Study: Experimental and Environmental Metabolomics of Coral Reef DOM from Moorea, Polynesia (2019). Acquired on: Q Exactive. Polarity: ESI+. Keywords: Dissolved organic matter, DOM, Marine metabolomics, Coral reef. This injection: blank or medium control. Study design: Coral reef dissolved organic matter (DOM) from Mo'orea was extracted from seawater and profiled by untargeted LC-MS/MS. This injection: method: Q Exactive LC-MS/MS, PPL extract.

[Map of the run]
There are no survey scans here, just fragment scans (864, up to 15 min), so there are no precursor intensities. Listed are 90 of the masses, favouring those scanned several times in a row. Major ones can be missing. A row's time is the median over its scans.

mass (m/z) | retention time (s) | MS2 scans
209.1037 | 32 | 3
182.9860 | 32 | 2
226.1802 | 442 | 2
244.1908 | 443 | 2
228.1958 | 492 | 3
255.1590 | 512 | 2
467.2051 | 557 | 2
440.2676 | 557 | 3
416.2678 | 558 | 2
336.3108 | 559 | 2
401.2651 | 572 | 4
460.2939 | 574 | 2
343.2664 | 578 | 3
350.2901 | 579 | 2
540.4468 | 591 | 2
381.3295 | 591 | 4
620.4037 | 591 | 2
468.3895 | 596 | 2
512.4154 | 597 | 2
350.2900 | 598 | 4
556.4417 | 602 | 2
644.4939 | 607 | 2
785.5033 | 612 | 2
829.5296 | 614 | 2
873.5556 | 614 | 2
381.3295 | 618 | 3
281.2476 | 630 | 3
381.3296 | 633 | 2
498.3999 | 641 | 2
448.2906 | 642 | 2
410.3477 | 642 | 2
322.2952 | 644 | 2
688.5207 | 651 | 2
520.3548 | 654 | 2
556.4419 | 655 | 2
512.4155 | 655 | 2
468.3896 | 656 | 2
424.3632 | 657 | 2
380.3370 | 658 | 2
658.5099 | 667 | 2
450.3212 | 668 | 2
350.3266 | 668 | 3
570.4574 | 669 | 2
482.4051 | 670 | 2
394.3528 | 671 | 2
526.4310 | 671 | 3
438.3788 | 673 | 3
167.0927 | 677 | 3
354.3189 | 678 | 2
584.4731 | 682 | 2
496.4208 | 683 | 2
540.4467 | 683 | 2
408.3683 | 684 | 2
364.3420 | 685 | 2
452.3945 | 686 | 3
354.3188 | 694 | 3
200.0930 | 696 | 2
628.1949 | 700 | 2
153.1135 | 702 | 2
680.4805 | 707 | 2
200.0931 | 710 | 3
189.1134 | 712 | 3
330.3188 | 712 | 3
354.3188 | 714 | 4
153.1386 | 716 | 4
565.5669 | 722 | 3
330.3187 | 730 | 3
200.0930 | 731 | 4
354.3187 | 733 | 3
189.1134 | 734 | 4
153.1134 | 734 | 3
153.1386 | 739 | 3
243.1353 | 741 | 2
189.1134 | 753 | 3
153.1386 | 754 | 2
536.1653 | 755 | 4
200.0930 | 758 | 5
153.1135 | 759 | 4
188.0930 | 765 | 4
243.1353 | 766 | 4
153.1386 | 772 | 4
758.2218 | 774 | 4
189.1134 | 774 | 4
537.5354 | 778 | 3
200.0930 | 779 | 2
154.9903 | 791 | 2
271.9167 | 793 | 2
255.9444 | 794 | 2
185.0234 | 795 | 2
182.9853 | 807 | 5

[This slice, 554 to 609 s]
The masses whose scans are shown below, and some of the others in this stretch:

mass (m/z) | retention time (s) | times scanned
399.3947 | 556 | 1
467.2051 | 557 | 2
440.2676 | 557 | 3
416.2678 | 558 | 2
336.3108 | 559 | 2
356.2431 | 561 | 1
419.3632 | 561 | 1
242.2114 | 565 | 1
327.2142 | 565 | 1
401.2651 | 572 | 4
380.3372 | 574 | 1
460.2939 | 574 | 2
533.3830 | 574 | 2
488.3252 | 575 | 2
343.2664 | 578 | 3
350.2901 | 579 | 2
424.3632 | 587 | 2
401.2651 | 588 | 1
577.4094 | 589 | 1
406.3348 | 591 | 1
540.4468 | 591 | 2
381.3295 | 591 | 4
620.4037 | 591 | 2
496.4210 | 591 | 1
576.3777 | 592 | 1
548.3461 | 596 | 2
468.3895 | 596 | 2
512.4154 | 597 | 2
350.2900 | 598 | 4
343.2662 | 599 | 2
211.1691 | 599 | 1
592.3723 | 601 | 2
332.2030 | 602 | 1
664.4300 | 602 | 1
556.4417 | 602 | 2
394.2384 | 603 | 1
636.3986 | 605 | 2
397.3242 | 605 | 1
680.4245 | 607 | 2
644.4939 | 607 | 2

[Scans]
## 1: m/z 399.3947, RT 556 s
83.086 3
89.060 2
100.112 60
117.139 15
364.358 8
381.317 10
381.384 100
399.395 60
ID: Ion C24H51N2O2+, likely [M+H]+ of C24H50N2O2; structure open. (p = 0.99).
Peaks:
100.112 C6H14N+
117.139 C6H17N2+
364.358 C24H46NO+ loss of H2O + NH3
381.384 C24H49N2O+ loss of H2O
399.395 C24H51N2O2+ precursor

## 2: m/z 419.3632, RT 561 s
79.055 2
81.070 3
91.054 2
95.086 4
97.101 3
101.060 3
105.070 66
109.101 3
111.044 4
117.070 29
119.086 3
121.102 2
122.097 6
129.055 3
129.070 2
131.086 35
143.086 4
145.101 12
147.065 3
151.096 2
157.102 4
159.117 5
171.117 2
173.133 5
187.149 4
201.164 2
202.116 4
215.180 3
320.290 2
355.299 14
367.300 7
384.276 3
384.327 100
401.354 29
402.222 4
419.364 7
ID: Ion C26H47N2O2+, likely [M+H]+ of C26H46N2O2; structure open. (p = 0.85).
Peaks:
95.086 C7H11+
105.070 C8H9+
117.070 C9H9+
122.097 C8H12N+
131.086 C10H11+
143.086 C11H11+
145.101 C11H13+
159.117 C12H15+
173.133 C13H17+
355.299 C25H39O+
384.327 C26H42NO+ loss of H2O + NH3
401.354 C26H45N2O+ loss of H2O
419.364 C26H47N2O2+ precursor

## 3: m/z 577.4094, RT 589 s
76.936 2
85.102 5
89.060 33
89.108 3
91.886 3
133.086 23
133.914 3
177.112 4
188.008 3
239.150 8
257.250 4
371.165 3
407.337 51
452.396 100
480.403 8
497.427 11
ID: Fragments with one fitting formula: 133.086 C6H13O3+, 89.060 C4H9O2+, 85.102 C6H13+. Commonly read as 133.086 (polyethylene glycol unit), 89.060 (polyethylene glycol unit), though other structures fit.

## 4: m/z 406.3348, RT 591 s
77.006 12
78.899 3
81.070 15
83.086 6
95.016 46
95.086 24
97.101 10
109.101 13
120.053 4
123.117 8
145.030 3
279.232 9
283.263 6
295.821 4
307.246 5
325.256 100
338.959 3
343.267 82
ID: Tentative composition C22H48NO3S+. (p = 0.53).
Peaks:
77.006 C2H5OS+
81.070 C6H9+
83.086 C6H11+
95.016 C2H7O2S+
95.086 C7H11+
97.101 C7H13+
109.101 C8H13+
123.117 C9H15+
283.263 C18H35O2+
307.246 C20H35S+
325.256 C20H37OS+
343.267 C20H39O2S+

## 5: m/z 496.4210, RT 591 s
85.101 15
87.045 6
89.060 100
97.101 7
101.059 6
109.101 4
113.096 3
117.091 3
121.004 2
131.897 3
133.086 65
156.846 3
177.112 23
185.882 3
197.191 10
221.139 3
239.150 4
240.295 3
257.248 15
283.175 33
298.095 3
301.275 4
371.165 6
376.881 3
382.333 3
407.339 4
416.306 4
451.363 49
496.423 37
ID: [M+NH4]+ of C26H54O7; a weak lead is 3,6,9,12,15,18-Hexaoxadotriacontan-1-ol, CCCCCCCCCCCCCCOCCOCCOCCOCCOCCOCCO or something close to it. (p = 0.59).
Peaks:
85.101 C6H13+
87.045 C4H7O2+
97.101 C7H13+
101.059 C5H9O2+
197.191 C13H25O+
257.248 C16H33O2+
283.175 C12H27O7+
451.363 C24H51O7+ loss of C2H7N
496.423 C26H58NO7+ precursor

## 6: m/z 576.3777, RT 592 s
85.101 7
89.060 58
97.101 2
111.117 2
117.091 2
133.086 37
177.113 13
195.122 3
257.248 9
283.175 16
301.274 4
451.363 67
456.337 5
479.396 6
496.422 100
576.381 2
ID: Ion C26H58NO10S+, likely [M+NH4]+ of C26H54O10S; structure open. (p = 0.83). Likely class: Organic sulfuric acids and derivatives. A better scan would help confirm this.
Peaks:
85.101 C6H13+
89.060 C4H9O2+
133.086 C6H13O3+
177.113 C8H17O4+
257.248 C16H33O2+
283.175 C12H27O7+
301.274 C18H37O3+
451.363 C24H51O7+ loss of C2H7NO3S
479.396 C26H55O7+ loss of H3NO3S
576.381 C26H58NO10S+ precursor
Structure candidates for C26H54O10S [M+NH4]+, most likely first:
CCCCCCCCCCCCCCOCCOCCOCCOCCOCCOCCOS(=O)(=O)O: 43%
something else: 57%

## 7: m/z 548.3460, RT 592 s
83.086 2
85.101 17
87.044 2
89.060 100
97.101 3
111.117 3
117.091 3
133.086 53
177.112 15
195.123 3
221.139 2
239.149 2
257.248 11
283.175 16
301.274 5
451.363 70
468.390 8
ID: Ion C24H54NO10S+, likely [M+NH4]+ of C24H50O10S; structure open. (p = 0.96).
Peaks:
85.101 C6H13+
89.060 C4H9O2+
133.086 C6H13O3+
177.112 C8H17O4+
257.248 C16H33O2+
283.175 C12H27O7+
301.274 C18H37O3+
451.363 C24H51O7+ loss of H3NO3S

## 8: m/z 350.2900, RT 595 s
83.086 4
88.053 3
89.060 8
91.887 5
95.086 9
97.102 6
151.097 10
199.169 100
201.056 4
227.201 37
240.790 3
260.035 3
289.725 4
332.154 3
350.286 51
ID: Fragments with one fitting formula: 97.102 C7H13+, 89.060 C4H9O2+.

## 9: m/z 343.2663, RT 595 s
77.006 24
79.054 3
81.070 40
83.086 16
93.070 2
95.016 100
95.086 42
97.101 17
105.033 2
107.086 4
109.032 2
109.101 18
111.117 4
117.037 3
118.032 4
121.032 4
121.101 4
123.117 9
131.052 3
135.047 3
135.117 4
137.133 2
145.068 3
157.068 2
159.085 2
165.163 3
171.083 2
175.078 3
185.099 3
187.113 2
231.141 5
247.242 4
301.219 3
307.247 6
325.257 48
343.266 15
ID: Tentative composition C20H39O2S+. (p = 0.76).
Peaks:
77.006 C2H5OS+
81.070 C6H9+
83.086 C6H11+
95.016 C2H7O2S+
95.086 C7H11+
97.101 C7H13+
109.101 C8H13+
111.117 C8H15+
121.032 C4H9O2S+
121.101 C9H13+
123.117 C9H15+
247.242 C18H31+
325.257 C20H37OS+ loss of H2O
343.266 C20H39O2S+ precursor

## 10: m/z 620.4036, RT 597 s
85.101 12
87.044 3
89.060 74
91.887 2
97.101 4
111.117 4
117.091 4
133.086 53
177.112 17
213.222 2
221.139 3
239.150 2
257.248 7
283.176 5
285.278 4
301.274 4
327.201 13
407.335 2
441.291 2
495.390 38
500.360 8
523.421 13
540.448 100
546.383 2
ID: Composition C28H62NO11S+; not identified further. A better scan would help confirm this. (p = 0.93).
Peaks:
85.101 C6H13+
89.060 C4H9O2+
97.101 C7H13+
117.091 C6H13O2+
133.086 C6H13O3+
177.112 C8H17O4+
257.248 C16H33O2+
283.176 C12H27O7+
301.274 C18H37O3+
327.201 C14H31O8+
495.390 C26H55O8+ loss of C2H7NO3S
523.421 C28H59O8+ loss of H3NO3S

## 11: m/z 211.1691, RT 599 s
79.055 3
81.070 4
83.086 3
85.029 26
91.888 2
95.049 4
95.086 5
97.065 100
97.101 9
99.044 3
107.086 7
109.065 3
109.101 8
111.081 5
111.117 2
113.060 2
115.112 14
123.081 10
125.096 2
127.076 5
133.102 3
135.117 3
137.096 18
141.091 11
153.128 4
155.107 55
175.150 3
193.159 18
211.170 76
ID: Ion C13H23O2+, likely [M+H]+ of C13H22O2; structure open. (p = 0.97).
Peaks:
81.070 C6H9+ loss of C7H14O2
85.029 C4H5O2+ loss of C9H18
95.086 C7H11+ loss of C6H12O2
97.065 C6H9O+ loss of C7H14O
97.101 C7H13+ loss of C6H10O2
107.086 C8H11+ loss of C5H12O2
109.101 C8H13+ loss of C5H10O2
111.081 C7H11O+ loss of C6H12O
115.112 C7H15O+ loss of C6H8O
123.081 C8H11O+ loss of C5H12O
127.076 C7H11O2+ loss of C6H12
137.096 C9H13O+ loss of C4H10O
141.091 C8H13O2+ loss of C5H10
155.107 C9H15O2+ loss of C4H8
193.159 C13H21O+ loss of H2O
211.170 C13H23O2+ precursor
Structure candidates for C13H22O2 [M+H]+, most likely first:
2-heptyl-6-methyl-2,3-dihydropyran-4-one, CCCCCCCC1CC(=O)C=C(C)O1: 22%
Cepanone, CCCCCCCCC1OC(C)=CC1=O: 16%
something else: 62%

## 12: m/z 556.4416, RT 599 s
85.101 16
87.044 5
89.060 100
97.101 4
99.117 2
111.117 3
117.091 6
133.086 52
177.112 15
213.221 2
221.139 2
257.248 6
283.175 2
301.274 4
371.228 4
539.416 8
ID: Composition C28H62NO9+; not identified further. (p = 1.00).
Peaks:
85.101 C6H13+
87.044 C4H7O2+
89.060 C4H9O2+
117.091 C6H13O2+
133.086 C6H13O3+
177.112 C8H17O4+
257.248 C16H33O2+
539.416 C28H59O9+ loss of NH3

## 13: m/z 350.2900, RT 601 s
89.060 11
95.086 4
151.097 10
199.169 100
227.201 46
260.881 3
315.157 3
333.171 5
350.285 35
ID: Tentative composition C18H40NO5+. This ion alone may not settle the call. Some main peaks are unassigned, so the spectrum may be mixed.

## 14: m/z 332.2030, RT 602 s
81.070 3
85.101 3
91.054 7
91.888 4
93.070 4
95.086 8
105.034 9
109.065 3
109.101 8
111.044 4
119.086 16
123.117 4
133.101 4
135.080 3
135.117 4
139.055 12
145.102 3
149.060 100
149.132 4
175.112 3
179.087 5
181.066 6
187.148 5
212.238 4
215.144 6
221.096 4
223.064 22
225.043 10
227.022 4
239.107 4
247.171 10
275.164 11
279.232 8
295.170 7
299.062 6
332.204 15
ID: Fragments with one fitting formula: 119.086 C9H11+, 109.101 C8H13+, 95.086 C7H11+, 91.054 C7H7+.

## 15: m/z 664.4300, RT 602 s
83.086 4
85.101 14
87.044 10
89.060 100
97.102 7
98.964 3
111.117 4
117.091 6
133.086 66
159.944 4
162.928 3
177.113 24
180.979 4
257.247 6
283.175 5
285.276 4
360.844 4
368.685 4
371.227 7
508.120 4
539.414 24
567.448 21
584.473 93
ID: [M+NH4]+ of C30H62O12S; a weak lead is CCCCCCCCCCCCCCOCCOCCOCCOCCOCCOCCOCCOCCOS(=O)(=O)O or something close to it. (p = 0.52). Likely class: Organic sulfuric acids and derivatives.
Peaks:
85.101 C6H13+
87.044 C4H7O2+
89.060 C4H9O2+
97.102 C7H13+
111.117 C8H15+
117.091 C6H13O2+
133.086 C6H13O3+
177.113 C8H17O4+
257.247 C16H33O2+
283.175 C12H27O7+
567.448 C30H63O9+ loss of H3NO3S
Structure candidates for C30H62O12S [M+NH4]+, most likely first:
CCCCCCCCCCCCCCOCCOCCOCCOCCOCCOCCOCCOCCOS(=O)(=O)O: 44%
something else: 56%

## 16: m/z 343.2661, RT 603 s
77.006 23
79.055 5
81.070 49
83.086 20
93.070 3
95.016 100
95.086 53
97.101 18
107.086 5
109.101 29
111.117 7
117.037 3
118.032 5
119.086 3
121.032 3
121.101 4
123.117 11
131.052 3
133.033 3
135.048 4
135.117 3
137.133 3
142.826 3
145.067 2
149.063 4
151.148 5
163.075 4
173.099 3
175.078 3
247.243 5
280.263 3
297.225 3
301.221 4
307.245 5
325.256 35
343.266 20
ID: Ion C20H39O2S+, likely [M+H]+ of C20H38O2S; structure open. (p = 0.74).
Peaks:
77.006 C2H5OS+
79.055 C6H7+
81.070 C6H9+
83.086 C6H11+
95.016 C2H7O2S+
95.086 C7H11+
97.101 C7H13+
107.086 C8H11+
109.101 C8H13+
111.117 C8H15+
123.117 C9H15+
151.148 C11H19+ loss of C9H20O2S
247.243 C18H31+
307.245 C20H35S+ loss of 2 H2O
325.256 C20H37OS+ loss of H2O
343.266 C20H39O2S+ precursor
Structure candidates for C20H38O2S [M+H]+, most likely first:
CCCCCC=CCC=CCCCCCCCCS(=O)CCO (in silico): 18%
something else: 82%

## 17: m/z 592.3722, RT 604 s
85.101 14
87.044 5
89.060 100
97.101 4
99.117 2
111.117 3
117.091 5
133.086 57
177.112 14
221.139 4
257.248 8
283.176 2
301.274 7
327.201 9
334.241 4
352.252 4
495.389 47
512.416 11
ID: [M+NH4]+ of C26H54O11S; a weak lead is CCCCCCCCCCCCOCCOCCOCCOCCOCCOCCOCCOS(=O)(=O)O or something close to it. (p = 0.57).
Peaks:
85.101 C6H13+
87.044 C4H7O2+
89.060 C4H9O2+
97.101 C7H13+
117.091 C6H13O2+
133.086 C6H13O3+
177.112 C8H17O4+
257.248 C16H33O2+
301.274 C18H37O3+
327.201 C14H31O8+
495.389 C26H55O8+ loss of H3NO3S

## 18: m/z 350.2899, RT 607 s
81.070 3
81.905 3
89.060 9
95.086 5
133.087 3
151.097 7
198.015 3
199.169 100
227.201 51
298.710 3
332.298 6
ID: Tentative composition C18H40NO5+. This ion alone may not settle the call. Some main peaks are unassigned, so the spectrum may be mixed.

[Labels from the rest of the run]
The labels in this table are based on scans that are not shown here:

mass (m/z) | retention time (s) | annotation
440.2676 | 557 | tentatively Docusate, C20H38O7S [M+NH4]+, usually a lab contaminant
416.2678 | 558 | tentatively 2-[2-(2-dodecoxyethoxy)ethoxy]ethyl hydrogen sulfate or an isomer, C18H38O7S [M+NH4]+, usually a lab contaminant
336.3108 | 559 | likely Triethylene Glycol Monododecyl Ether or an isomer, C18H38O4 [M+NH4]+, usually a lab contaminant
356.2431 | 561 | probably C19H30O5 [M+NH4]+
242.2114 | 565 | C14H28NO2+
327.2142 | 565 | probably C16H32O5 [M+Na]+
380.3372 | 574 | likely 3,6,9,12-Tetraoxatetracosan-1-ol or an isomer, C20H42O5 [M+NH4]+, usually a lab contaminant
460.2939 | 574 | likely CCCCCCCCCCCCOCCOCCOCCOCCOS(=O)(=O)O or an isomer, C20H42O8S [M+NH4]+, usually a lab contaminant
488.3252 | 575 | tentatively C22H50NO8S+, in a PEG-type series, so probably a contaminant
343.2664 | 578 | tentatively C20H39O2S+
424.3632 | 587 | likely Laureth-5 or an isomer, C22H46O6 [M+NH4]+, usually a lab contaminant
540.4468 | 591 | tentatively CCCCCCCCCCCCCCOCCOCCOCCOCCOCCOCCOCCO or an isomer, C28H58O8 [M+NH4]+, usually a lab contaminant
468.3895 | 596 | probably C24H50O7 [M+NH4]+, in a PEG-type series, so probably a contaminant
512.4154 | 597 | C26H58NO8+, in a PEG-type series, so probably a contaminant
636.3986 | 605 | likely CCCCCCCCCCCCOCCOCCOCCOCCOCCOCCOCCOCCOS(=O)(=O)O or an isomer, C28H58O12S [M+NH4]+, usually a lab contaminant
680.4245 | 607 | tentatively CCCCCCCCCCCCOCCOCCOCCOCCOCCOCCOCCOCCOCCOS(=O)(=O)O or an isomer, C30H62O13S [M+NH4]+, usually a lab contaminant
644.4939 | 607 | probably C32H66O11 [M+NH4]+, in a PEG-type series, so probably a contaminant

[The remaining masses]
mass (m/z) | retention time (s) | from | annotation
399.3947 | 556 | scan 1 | probably C24H50N2O2 [M+H]+
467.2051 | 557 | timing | probably [M+2Na-H]+ of the molecule that gives 440.2676 (tentatively Docusate), usually a lab contaminant
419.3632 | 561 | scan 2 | probably C26H46N2O2 [M+H]+
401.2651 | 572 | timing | probably [M+K]+ of the molecule that gives 380.3372 (likely 3,6,9,12-Tetraoxatetracosan-1-ol or an isomer), usually a lab contaminant
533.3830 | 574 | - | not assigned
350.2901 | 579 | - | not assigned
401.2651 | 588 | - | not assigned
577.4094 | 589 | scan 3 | not assigned
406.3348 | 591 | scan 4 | tentatively C22H48NO3S+
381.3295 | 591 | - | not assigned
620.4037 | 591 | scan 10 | probably C28H62NO11S+, in a PEG-type series, so probably a contaminant
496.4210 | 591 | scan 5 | tentatively 3,6,9,12,15,18-Hexaoxadotriacontan-1-ol or an isomer, C26H54O7 [M+NH4]+, usually a lab contaminant
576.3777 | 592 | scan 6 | probably C26H54O10S [M+NH4]+, in a PEG-type series, so probably a contaminant
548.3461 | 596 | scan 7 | probably C24H50O10S [M+NH4]+, in a PEG-type series, so probably a contaminant
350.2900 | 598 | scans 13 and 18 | tentatively C18H40NO5+ (the spectrum may be mixed)
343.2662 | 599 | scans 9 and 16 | probably C20H38O2S [M+H]+
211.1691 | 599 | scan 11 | probably C13H22O2 [M+H]+
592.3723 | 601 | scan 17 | tentatively CCCCCCCCCCCCOCCOCCOCCOCCOCCOCCOCCOS(=O)(=O)O or an isomer, C26H54O11S [M+NH4]+, usually a lab contaminant
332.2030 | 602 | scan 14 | not assigned
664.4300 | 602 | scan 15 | tentatively CCCCCCCCCCCCCCOCCOCCOCCOCCOCCOCCOCCOCCOS(=O)(=O)O or an isomer, C30H62O12S [M+NH4]+, usually a lab contaminant
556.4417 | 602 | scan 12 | C28H62NO9+, in a PEG-type series, so probably a contaminant
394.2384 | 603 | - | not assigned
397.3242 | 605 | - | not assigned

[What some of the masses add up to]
- At 557 s, 2 masses probably come from one molecule, tentatively Docusate (C20H38O7S), usually a lab contaminant: 440.2676 [M+NH4]+ and 467.2051 [M+2Na-H]+.
- At 574 s, 2 masses probably come from one molecule, likely 3,6,9,12-Tetraoxatetracosan-1-ol or an isomer (C20H42O5), usually a lab contaminant: 380.3372 [M+NH4]+ and 401.2651 [M+K]+.